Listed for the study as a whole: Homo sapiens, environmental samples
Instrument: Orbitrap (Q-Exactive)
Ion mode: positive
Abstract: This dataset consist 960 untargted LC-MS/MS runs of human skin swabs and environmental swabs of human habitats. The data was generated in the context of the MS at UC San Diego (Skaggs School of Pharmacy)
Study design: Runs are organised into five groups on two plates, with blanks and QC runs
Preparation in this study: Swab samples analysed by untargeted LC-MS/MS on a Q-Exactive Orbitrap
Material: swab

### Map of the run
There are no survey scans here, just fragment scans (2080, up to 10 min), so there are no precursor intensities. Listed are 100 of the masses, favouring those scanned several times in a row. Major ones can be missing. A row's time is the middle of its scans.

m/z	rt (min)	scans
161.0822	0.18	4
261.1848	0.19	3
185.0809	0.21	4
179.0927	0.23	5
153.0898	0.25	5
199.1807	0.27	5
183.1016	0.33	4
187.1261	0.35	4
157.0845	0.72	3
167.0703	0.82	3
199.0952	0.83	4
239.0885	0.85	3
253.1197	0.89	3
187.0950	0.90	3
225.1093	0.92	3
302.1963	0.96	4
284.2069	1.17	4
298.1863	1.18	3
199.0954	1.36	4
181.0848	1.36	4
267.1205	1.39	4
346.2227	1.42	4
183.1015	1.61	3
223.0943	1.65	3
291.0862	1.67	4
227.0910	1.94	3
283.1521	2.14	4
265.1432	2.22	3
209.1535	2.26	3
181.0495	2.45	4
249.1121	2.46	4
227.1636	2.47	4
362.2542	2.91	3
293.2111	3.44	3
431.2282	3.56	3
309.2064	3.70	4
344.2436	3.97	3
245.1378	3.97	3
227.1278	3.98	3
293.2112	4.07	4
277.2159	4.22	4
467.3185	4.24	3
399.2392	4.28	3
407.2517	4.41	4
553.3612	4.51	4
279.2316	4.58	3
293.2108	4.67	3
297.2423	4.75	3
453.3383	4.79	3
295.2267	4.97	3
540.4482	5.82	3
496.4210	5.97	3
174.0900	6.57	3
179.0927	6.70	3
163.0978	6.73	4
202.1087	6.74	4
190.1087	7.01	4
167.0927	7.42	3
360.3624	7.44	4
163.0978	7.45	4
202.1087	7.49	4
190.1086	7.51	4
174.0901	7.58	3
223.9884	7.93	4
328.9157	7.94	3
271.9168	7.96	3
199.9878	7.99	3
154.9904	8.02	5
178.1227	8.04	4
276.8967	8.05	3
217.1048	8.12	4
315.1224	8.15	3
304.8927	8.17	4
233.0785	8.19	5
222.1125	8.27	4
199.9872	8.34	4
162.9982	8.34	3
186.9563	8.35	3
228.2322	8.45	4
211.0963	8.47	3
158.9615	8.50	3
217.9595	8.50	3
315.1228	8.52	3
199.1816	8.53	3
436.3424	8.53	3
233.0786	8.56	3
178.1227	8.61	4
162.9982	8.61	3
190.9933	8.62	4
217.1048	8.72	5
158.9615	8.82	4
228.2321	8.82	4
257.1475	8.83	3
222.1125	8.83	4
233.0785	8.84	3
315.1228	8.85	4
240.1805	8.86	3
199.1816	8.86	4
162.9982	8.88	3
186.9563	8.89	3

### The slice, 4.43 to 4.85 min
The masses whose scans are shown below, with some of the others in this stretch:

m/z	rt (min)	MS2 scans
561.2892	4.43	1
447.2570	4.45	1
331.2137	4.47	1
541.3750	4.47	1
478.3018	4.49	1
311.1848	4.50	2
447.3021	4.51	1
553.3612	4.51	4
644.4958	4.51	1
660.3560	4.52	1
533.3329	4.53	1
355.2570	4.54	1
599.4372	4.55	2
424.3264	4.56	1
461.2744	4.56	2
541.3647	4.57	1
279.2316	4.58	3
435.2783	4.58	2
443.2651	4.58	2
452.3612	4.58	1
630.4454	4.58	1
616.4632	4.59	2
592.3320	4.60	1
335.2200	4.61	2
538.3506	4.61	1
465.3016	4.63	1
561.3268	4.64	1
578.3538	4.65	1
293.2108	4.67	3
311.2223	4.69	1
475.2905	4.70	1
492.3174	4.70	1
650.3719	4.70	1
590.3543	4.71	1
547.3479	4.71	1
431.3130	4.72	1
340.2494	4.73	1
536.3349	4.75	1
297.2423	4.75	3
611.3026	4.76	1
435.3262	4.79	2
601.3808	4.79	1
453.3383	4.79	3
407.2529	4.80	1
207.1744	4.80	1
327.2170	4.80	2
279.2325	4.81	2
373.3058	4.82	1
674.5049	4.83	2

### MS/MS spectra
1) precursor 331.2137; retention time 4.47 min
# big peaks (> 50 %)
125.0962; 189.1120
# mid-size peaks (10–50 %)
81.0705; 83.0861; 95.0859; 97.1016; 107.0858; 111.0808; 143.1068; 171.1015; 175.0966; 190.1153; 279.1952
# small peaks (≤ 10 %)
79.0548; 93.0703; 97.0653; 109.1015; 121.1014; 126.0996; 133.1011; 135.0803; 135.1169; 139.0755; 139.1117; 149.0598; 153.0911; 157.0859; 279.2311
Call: By mass alone: 143.1068 C8H15O2+, 139.1117 C9H15O+, 125.0962 C8H13O+, 121.1014 C9H13+, 111.0808 C7H11O+, 109.1015 C8H13+, 107.0858 C8H11+, 97.1016 C7H13+, 97.0653 C6H9O+, 95.0859 C7H11+, 93.0703 C7H9+, 83.0861 C6H11+, 81.0705 C6H9+, 79.0548 C6H7+. No confident formula. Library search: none.

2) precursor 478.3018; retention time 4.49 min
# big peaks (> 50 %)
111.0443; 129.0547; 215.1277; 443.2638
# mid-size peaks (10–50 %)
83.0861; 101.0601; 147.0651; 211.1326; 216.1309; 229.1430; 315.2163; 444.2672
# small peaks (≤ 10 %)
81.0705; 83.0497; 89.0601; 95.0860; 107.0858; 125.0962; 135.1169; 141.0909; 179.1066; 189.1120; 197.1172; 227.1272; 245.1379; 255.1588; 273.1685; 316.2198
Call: C23H44NO9+; most likely C23H40O9 as [M+NH4]+. No structure assigned.
Fragment ions:
- 83.0497 C5H7O+
- 83.0861 C6H11+
- 89.0601 C4H9O2+
- 95.0860 C7H11+
- 101.0601 C5H9O2+
- 107.0858 C8H11+
- 111.0443 C6H7O2+
- 125.0962 C8H13O+
- 129.0547 C6H9O3+
- 135.1169 C10H15+
- 141.0909 C8H13O2+
- 147.0651 C6H11O4+
- 189.1120 C9H17O4+
- 197.1172 C11H17O3+
- 211.1326 C12H19O3+
- 215.1277 C11H19O4+
- 227.1272 C12H19O4+
- 229.1430 C12H21O4+
- 245.1379 C12H21O5+
- 255.1588 C14H23O4+
- 315.2163 C17H31O5+ (C6H13NO4 lost)
- 443.2638 C23H39O8+ (H2O + NH3 lost)

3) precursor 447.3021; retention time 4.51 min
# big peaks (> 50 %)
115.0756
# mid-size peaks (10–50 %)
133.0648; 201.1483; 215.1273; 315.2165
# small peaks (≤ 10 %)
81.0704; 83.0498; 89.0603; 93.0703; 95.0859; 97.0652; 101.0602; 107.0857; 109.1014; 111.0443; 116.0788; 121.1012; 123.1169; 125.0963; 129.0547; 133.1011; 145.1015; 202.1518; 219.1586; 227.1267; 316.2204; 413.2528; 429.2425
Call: By mass alone: 115.0756 C6H11O2+, 111.0443 C6H7O2+, 107.0857 C8H11+, 97.0652 C6H9O+, 81.0704 C6H9+. No confident formula. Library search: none.

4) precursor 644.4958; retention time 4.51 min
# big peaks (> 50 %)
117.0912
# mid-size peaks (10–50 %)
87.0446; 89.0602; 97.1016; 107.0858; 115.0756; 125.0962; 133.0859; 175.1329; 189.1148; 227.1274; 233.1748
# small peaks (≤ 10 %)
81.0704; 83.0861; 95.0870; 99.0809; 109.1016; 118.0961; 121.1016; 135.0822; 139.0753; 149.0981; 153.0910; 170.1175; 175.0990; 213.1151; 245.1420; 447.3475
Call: By mass alone: 125.0962 C8H13O+, 121.1016 C9H13+, 117.0912 C6H13O2+, 115.0756 C6H11O2+, 109.1016 C8H13+, 107.0858 C8H11+, 99.0809 C6H11O+, 97.1016 C7H13+, 89.0602 C4H9O2+, 87.0446 C4H7O2+, 83.0861 C6H11+, 81.0704 C6H9+. Commonly read as 89.0602 (polyethylene glycol unit), though other structures fit. No confident formula. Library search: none.

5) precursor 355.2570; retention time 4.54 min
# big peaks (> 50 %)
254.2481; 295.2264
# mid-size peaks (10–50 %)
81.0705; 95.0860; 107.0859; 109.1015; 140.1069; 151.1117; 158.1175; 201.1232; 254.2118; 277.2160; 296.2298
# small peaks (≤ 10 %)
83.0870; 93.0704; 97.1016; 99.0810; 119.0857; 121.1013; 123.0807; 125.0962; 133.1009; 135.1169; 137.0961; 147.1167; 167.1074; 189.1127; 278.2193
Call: By mass alone: 158.1175 C8H16NO2+, 151.1117 C10H15O+, 147.1167 C11H15+, 140.1069 C8H14NO+, 137.0961 C9H13O+, 135.1169 C10H15+, 125.0962 C8H13O+, 123.0807 C8H11O+, 121.1013 C9H13+, 119.0857 C9H11+, 109.1015 C8H13+, 107.0859 C8H11+, 99.0810 C6H11O+, 97.1016 C7H13+, 95.0860 C7H11+, 93.0704 C7H9+, 81.0705 C6H9+. No confident formula. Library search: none.

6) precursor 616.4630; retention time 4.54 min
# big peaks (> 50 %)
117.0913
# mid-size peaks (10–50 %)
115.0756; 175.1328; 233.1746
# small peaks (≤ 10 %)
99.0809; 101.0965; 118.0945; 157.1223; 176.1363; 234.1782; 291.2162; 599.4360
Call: [M+NH4]+ of C30H62O11: PPG (10), CC(O)COC(C)COC(C)COC(C)COC(C)COC(C)COC(C)COC(C)COC(C)COC(C)CO, or an isomer much like it. Class: Organooxygen compounds.
Chance of each structure for C30H62O11 [M+NH4]+:
- PPG (10), CC(O)COC(C)COC(C)COC(C)COC(C)COC(C)COC(C)COC(C)COC(C)COC(C)CO: 48%
- CC(O)COC(C)COC(C)COC(C)COC(C)COCC(C)OCC(C)OCC(C)OCC(C)OCC(C)O: 10%
- other: 42%
Fragment ions:
- 99.0809 C6H11O+
- 101.0965 C6H13O+
- 115.0756 C6H11O2+
- 117.0913 C6H13O2+
- 175.1328 C9H19O3+
- 233.1746 C12H25O4+
- 291.2162 C15H31O5+

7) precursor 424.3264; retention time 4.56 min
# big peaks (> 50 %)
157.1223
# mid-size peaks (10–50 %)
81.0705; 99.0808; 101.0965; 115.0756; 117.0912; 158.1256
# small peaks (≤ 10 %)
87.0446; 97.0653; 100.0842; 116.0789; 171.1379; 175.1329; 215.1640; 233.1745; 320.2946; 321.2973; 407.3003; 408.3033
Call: C21H46NO7+; most likely C21H42O7 as [M+NH4]+. No structure assigned.
Chance of each structure for C21H42O7 [M+NH4]+:
- C=CCOCC(C)OCC(C)OCC(C)OCC(C)OCC(C)OCC(C)O: 17%
- C=CCOCCCOCCCOCCCOCCCOCCCOCCCO (in silico): 4%
- other: 79%
Fragment ions:
- 81.0705 C6H9+
- 97.0653 C6H9O+
- 99.0808 C6H11O+
- 101.0965 C6H13O+
- 115.0756 C6H11O2+
- 117.0912 C6H13O2+
- 157.1223 C9H17O2+
- 171.1379 C10H19O2+
- 175.1329 C9H19O3+
- 215.1640 C12H23O3+
- 407.3003 C21H43O7+ (NH3 lost)

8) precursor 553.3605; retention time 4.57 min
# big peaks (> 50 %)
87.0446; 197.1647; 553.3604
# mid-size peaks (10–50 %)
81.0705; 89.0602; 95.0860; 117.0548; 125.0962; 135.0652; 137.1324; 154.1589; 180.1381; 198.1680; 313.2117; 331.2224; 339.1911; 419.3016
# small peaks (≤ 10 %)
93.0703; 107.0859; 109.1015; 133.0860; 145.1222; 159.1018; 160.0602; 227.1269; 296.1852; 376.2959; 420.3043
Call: By mass alone: 159.1018 C8H15O3+, 154.1589 C10H20N+, 145.1222 C8H17O2+, 137.1324 C10H17+, 125.0962 C8H13O+, 117.0548 C5H9O3+, 109.1015 C8H13+, 107.0859 C8H11+, 95.0860 C7H11+, 93.0703 C7H9+, 89.0602 C4H9O2+, 87.0446 C4H7O2+, 81.0705 C6H9+. Commonly read as 89.0602 (polyethylene glycol unit), though other structures fit. Ranked ion formulas (unconfirmed): C26H54N2O8P+ 0.18. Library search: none.

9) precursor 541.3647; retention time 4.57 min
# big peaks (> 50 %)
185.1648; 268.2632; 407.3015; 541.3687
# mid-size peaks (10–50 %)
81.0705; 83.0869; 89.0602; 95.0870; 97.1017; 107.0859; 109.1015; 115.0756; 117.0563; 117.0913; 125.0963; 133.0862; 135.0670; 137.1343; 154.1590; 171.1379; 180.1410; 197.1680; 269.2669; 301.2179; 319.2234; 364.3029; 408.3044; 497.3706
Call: By mass alone: 154.1590 C10H20N+, 135.0670 C6H7N4+, 125.0963 C8H13O+, 117.0913 C6H13O2+, 115.0756 C6H11O2+, 109.1015 C8H13+, 107.0859 C8H11+, 97.1017 C7H13+, 89.0602 C4H9O2+, 81.0705 C6H9+. Commonly read as 89.0602 (polyethylene glycol unit), though other structures fit. No confident formula. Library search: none.

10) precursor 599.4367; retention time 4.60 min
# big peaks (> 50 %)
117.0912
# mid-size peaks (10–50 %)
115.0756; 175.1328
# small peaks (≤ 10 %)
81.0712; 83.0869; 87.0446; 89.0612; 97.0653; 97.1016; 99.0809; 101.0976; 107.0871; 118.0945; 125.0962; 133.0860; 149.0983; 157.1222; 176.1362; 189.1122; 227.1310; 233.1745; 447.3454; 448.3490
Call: Elutes with scan 6, and together they fit one molecule, C30H62O11, as [M+NH4]+ there and [M+H]+ here. [M+H]+ of C30H62O11: PPG (10), CC(O)COC(C)COC(C)COC(C)COC(C)COC(C)COC(C)COC(C)COC(C)COC(C)CO, or an isomer much like it. Class: Organooxygen compounds.
Chance of each structure for C30H62O11 [M+H]+:
- PPG (10), CC(O)COC(C)COC(C)COC(C)COC(C)COC(C)COC(C)COC(C)COC(C)COC(C)CO: 49%
- CC(O)COC(C)COC(C)COC(C)COC(C)COCC(C)OCC(C)OCC(C)OCC(C)OCC(C)O: 9%
- other: 42%
Fragment ions:
- 87.0446 C4H7O2+
- 97.0653 C6H9O+
- 99.0809 C6H11O+
- 115.0756 C6H11O2+
- 117.0912 C6H13O2+
- 125.0962 C8H13O+
- 157.1222 C9H17O2+
- 175.1328 C9H19O3+
- 233.1745 C12H25O4+

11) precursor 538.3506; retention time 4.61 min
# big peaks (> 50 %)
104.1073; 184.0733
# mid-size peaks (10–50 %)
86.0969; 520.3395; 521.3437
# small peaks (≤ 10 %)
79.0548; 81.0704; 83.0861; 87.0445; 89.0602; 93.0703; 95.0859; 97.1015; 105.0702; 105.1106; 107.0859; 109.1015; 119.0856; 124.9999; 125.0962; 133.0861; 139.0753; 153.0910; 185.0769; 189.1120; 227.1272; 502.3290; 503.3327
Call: Tentatively the lipid LPC 18:1;O (C26H52NO8P, [M+H]+).
Fragment ions:
- 86.0969 C5H12N+
- 87.0445 C4H7O2+
- 89.0602 C4H9O2+
- 104.1073 C5H14NO+
- 124.9999 C2H6O4P+
- 125.0962 C8H13O+
- 153.0910 C9H13O2+
- 184.0733 C5H15NO4P+
- 227.1272 C12H19O4+
- 502.3290 C26H49NO6P+ (2 H2O lost)
- 520.3395 C26H51NO7P+ (H2O lost)

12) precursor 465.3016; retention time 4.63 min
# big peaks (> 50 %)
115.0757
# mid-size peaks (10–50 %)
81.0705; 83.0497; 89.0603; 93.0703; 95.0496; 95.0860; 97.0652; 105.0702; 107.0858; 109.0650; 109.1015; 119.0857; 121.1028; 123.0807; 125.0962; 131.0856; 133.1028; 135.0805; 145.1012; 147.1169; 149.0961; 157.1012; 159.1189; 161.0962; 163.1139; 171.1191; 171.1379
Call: Ion formula probably C30H41O4+. A better scan would help confirm this.
Fragment ions:
- 81.0705 C6H9+
- 83.0497 C5H7O+
- 93.0703 C7H9+
- 95.0496 C6H7O+
- 95.0860 C7H11+
- 97.0652 C6H9O+
- 105.0702 C8H9+
- 107.0858 C8H11+
- 109.0650 C7H9O+
- 109.1015 C8H13+
- 115.0757 C6H11O2+
- 119.0857 C9H11+
- 123.0807 C8H11O+
- 125.0962 C8H13O+
- 131.0856 C10H11+
- 135.0805 C9H11O+
- 145.1012 C11H13+
- 147.1169 C11H15+
- 149.0961 C10H13O+
- 157.1012 C12H13+
- 161.0962 C11H13O+
- 171.1379 C10H19O2+

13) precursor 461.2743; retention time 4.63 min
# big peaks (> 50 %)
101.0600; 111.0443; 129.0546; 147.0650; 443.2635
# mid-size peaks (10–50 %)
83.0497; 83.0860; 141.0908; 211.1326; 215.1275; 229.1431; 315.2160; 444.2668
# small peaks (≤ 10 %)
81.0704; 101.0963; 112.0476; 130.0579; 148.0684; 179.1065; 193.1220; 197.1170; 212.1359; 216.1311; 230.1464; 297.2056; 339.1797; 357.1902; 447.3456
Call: Appears at about the same time as scan 2, and together they fit one molecule, C23H40O9, as [M+NH4]+ there and [M+H]+ here. So this ion is probably C23H41O9+.
Fragment ions:
- 83.0497 C5H7O+
- 83.0860 C6H11+
- 101.0600 C5H9O2+
- 101.0963 C6H13O+
- 111.0443 C6H7O2+
- 129.0546 C6H9O3+
- 141.0908 C8H13O2+
- 147.0650 C6H11O4+
- 179.1065 C11H15O2+
- 193.1220 C12H17O2+
- 197.1170 C11H17O3+
- 211.1326 C12H19O3+
- 215.1275 C11H19O4+
- 229.1431 C12H21O4+
- 315.2160 C17H31O5+ (C6H10O4 lost)
- 357.1902 C18H29O7+ (C5H12O2 lost)
- 443.2635 C23H39O8+ (H2O lost)

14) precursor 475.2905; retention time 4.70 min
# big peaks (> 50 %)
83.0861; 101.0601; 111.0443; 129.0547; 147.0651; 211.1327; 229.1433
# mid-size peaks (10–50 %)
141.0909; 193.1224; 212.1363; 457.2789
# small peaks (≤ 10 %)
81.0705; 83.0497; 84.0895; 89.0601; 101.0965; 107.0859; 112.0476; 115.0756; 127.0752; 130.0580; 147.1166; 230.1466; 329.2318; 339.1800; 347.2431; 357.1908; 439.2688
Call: C24H43O9+; most likely C24H42O9 as [M+H]+. No structure assigned.
Chance of each structure for C24H42O9 [M+H]+:
- O=C(O)CCCCC(=O)OCCCCCCOC(=O)CCCCC(=O)OCCCCCCO (in silico): 12%
- other: 88%
Fragment ions:
- 81.0705 C6H9+
- 83.0497 C5H7O+
- 83.0861 C6H11+
- 89.0601 C4H9O2+
- 101.0601 C5H9O2+
- 101.0965 C6H13O+
- 111.0443 C6H7O2+
- 115.0756 C6H11O2+
- 127.0752 C7H11O2+
- 129.0547 C6H9O3+
- 141.0909 C8H13O2+
- 147.0651 C6H11O4+
- 147.1166 C11H15+
- 193.1224 C12H17O2+
- 211.1327 C12H19O3+
- 229.1433 C12H21O4+
- 329.2318 C18H33O5+ (C6H10O4 lost)
- 347.2431 C18H35O6+ (C6H8O3 lost)
- 357.1908 C18H29O7+ (C6H14O2 lost)
- 439.2688 C24H39O7+ (2 H2O lost)
- 457.2789 C24H41O8+ (H2O lost)

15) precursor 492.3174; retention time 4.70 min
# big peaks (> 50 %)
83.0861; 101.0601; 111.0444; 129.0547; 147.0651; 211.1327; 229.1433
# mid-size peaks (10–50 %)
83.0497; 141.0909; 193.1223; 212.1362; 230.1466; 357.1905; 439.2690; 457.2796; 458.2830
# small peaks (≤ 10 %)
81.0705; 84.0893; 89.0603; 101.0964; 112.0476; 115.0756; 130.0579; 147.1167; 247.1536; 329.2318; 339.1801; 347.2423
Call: Elutes with scan 14, and the two masses fit one molecule, C24H42O9, as [M+H]+ there and [M+NH4]+ here. That would make the ion C24H46NO9+.
Chance of each structure for C24H42O9 [M+NH4]+:
- O=C(O)CCCCC(=O)OCCCCCCOC(=O)CCCCC(=O)OCCCCCCO (in silico): 15%
- other: 85%
Fragment ions:
- 81.0705 C6H9+
- 83.0497 C5H7O+
- 83.0861 C6H11+
- 89.0603 C4H9O2+
- 101.0601 C5H9O2+
- 101.0964 C6H13O+
- 111.0444 C6H7O2+
- 115.0756 C6H11O2+
- 129.0547 C6H9O3+
- 141.0909 C8H13O2+
- 147.0651 C6H11O4+
- 147.1167 C11H15+
- 193.1223 C12H17O2+
- 211.1327 C12H19O3+
- 229.1433 C12H21O4+
- 247.1536 C12H23O5+
- 329.2318 C18H33O5+ (C6H13NO4 lost)
- 347.2423 C18H35O6+ (C6H11NO3 lost)
- 439.2690 C24H39O7+ (2 H2O + NH3 lost)
- 457.2796 C24H41O8+ (H2O + NH3 lost)

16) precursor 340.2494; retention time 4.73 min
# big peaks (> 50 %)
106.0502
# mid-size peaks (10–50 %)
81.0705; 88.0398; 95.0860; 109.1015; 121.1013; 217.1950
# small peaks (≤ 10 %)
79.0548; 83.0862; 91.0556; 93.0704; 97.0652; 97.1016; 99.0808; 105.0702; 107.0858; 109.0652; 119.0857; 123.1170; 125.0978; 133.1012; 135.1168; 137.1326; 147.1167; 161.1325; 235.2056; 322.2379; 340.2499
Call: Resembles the [M+H]+ spectrum of FA 18:2 amide of serine (m/z 368.2795); the precursor differs by -C2H4. So [M+H]+ of C19H33NO4. Suggests C2H4 fewer (chain two carbons shorter). The scaffold is a hypothesis.
Fragment ions:
- 79.0548 C6H7+
- 81.0705 C6H9+
- 83.0862 C6H11+
- 88.0398 C3H6NO2+
- 93.0704 C7H9+
- 95.0860 C7H11+
- 97.0652 C6H9O+
- 97.1016 C7H13+
- 105.0702 C8H9+
- 106.0502 C3H8NO3+
- 107.0858 C8H11+
- 109.0652 C7H9O+
- 109.1015 C8H13+
- 119.0857 C9H11+
- 121.1013 C9H13+
- 123.1170 C9H15+
- 135.1168 C10H15+
- 137.1326 C10H17+
- 147.1167 C11H15+ (C8H19NO4 lost)
- 161.1325 C12H17+ (C7H17NO4 lost)
- 217.1950 C16H25+ (C3H9NO4 lost)
- 235.2056 C16H27O+ (C3H7NO3 lost)
- 322.2379 C19H32NO3+ (H2O lost)
- 340.2499 C19H34NO4+ (precursor)

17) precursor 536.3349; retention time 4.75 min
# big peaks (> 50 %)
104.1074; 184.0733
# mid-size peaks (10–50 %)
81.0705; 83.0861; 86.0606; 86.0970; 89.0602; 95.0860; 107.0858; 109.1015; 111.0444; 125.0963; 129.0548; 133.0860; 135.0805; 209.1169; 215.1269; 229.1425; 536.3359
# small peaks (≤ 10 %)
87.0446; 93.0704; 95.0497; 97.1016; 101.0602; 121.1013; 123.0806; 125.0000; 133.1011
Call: Tentatively the lipid LPC 18:2;O (C26H50NO8P, [M+H]+).
Fragment ions:
- 81.0705 C6H9+
- 83.0861 C6H11+
- 86.0606 C4H8NO+
- 86.0970 C5H12N+
- 87.0446 C4H7O2+
- 89.0602 C4H9O2+
- 93.0704 C7H9+
- 95.0497 C6H7O+
- 95.0860 C7H11+
- 97.1016 C7H13+
- 101.0602 C5H9O2+
- 104.1074 C5H14NO+
- 107.0858 C8H11+
- 109.1015 C8H13+
- 111.0444 C6H7O2+
- 121.1013 C9H13+
- 123.0806 C8H11O+
- 125.0000 C2H6O4P+
- 125.0963 C8H13O+
- 129.0548 C6H9O3+
- 135.0805 C9H11O+
- 184.0733 C5H15NO4P+
- 209.1169 C12H17O3+
- 536.3359 C26H51NO8P+ (precursor)

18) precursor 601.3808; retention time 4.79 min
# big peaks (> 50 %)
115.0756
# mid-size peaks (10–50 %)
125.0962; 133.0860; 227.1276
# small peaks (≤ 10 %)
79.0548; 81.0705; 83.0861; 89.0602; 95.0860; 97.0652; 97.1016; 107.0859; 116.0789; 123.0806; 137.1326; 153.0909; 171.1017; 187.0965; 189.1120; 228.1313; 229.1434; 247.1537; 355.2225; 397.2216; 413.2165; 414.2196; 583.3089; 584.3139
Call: By mass alone: 125.0962 C8H13O+, 123.0806 C8H11O+, 115.0756 C6H11O2+, 97.1016 C7H13+, 97.0652 C6H9O+, 89.0602 C4H9O2+. No confident formula. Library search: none.

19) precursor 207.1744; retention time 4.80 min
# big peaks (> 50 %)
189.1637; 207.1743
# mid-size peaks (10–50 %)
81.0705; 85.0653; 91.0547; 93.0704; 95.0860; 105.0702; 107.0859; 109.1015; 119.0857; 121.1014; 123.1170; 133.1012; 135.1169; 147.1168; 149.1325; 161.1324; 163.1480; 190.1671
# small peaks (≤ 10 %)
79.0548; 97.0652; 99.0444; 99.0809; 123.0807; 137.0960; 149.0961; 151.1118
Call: The ion is C14H23O+.
Fragment ions:
- 79.0548 C6H7+ (C8H16O lost)
- 81.0705 C6H9+ (C8H14O lost)
- 85.0653 C5H9O+ (C9H14 lost)
- 91.0547 C7H7+ (C7H16O lost)
- 93.0704 C7H9+ (C7H14O lost)
- 95.0860 C7H11+ (C7H12O lost)
- 97.0652 C6H9O+ (C8H14 lost)
- 99.0809 C6H11O+ (C8H12 lost)
- 105.0702 C8H9+ (C6H14O lost)
- 107.0859 C8H11+ (C6H12O lost)
- 109.1015 C8H13+ (C6H10O lost)
- 119.0857 C9H11+ (C5H12O lost)
- 121.1014 C9H13+ (C5H10O lost)
- 123.0807 C8H11O+ (C6H12 lost)
- 123.1170 C9H15+ (C5H8O lost)
- 135.1169 C10H15+ (C4H8O lost)
- 137.0960 C9H13O+ (C5H10 lost)
- 147.1168 C11H15+ (C3H8O lost)
- 149.0961 C10H13O+ (C4H10 lost)
- 149.1325 C11H17+ (C3H6O lost)
- 151.1118 C10H15O+ (C4H8 lost)
- 161.1324 C12H17+ (C2H6O lost)
- 163.1480 C12H19+ (C2H4O lost)
- 189.1637 C14H21+ (H2O lost)
- 207.1743 C14H23O+ (precursor)

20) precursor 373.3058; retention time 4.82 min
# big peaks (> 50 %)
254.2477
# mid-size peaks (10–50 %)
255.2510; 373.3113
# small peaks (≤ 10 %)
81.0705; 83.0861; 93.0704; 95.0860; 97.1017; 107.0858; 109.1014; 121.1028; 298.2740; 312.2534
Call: C20H41N2O4+; most likely C20H40N2O4 as [M+H]+. No structure assigned. Class: Carboxylic acids and derivatives.
Chance of each structure for C20H40N2O4 [M+H]+:
- CCCCCCCCCCCCCC(=O)NCCN(CCO)CC(=O)O: 51%
- other: 49%
Fragment ions:
- 81.0705 C6H9+
- 95.0860 C7H11+
- 254.2477 C16H32NO+ (C4H9NO3 lost)

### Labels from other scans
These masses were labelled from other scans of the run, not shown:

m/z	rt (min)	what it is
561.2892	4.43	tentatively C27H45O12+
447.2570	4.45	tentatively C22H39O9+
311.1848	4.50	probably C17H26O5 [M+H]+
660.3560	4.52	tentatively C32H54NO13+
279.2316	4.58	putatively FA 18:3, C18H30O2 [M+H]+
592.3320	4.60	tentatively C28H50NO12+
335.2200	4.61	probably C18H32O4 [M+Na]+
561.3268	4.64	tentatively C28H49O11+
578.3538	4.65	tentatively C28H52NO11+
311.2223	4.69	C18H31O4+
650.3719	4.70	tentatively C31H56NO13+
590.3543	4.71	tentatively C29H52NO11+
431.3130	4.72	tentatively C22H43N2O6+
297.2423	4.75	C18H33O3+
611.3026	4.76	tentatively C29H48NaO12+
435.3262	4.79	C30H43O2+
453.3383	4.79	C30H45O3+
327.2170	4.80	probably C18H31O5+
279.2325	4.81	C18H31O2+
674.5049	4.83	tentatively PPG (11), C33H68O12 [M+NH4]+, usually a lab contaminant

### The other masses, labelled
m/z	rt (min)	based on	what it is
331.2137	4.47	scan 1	unlabelled
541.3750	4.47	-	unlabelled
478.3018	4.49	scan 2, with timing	probably [M+NH4]+ of the molecule that gives 461.2744 (C23H40O9)
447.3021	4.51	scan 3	unlabelled
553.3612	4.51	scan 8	unlabelled
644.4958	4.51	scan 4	unlabelled
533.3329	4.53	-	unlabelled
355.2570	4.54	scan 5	unlabelled
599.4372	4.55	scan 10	PPG (10) or an isomer, C30H62O11 [M+H]+, usually a lab contaminant
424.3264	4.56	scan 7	probably C21H42O7 [M+NH4]+
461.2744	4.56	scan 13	probably C23H40O9 [M+H]+
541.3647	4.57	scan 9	unlabelled
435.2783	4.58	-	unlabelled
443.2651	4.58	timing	probably [M+H-H2O]+ of the molecule that gives 461.2744 (C23H40O9)
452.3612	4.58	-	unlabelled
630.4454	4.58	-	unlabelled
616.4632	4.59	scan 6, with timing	probably [M+NH4]+ of the molecule that gives 599.4372 (PPG (10) or an isomer), usually a lab contaminant
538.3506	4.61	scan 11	tentatively LPC 18:1;O, C26H52NO8P [M+H]+
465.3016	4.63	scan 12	tentatively C30H41O4+
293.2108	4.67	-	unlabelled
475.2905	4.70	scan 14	probably C24H42O9 [M+H]+
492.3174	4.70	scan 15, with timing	probably [M+NH4]+ of the molecule that gives 475.2905 (C24H42O9)
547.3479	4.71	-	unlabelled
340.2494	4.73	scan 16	probably C19H33NO4 [M+H]+
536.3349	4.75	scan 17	tentatively LPC 18:2;O, C26H50NO8P [M+H]+
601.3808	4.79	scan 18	unlabelled
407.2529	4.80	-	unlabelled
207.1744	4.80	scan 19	C14H23O+
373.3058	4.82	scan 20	probably C20H40N2O4 [M+H]+

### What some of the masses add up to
- At 4.55 min, 2 masses probably come from one molecule, PPG (10) or an isomer (C30H62O11), usually a lab contaminant: 599.4372 [M+H]+ and 616.4632 [M+NH4]+.
- At 4.56 min, 3 masses probably come from one molecule, C23H40O9: 461.2744 [M+H]+, 478.3018 [M+NH4]+ and 443.2651 [M+H-H2O]+.
- At 4.70 min, 2 masses probably come from one molecule, C24H42O9: 475.2905 [M+H]+ and 492.3174 [M+NH4]+.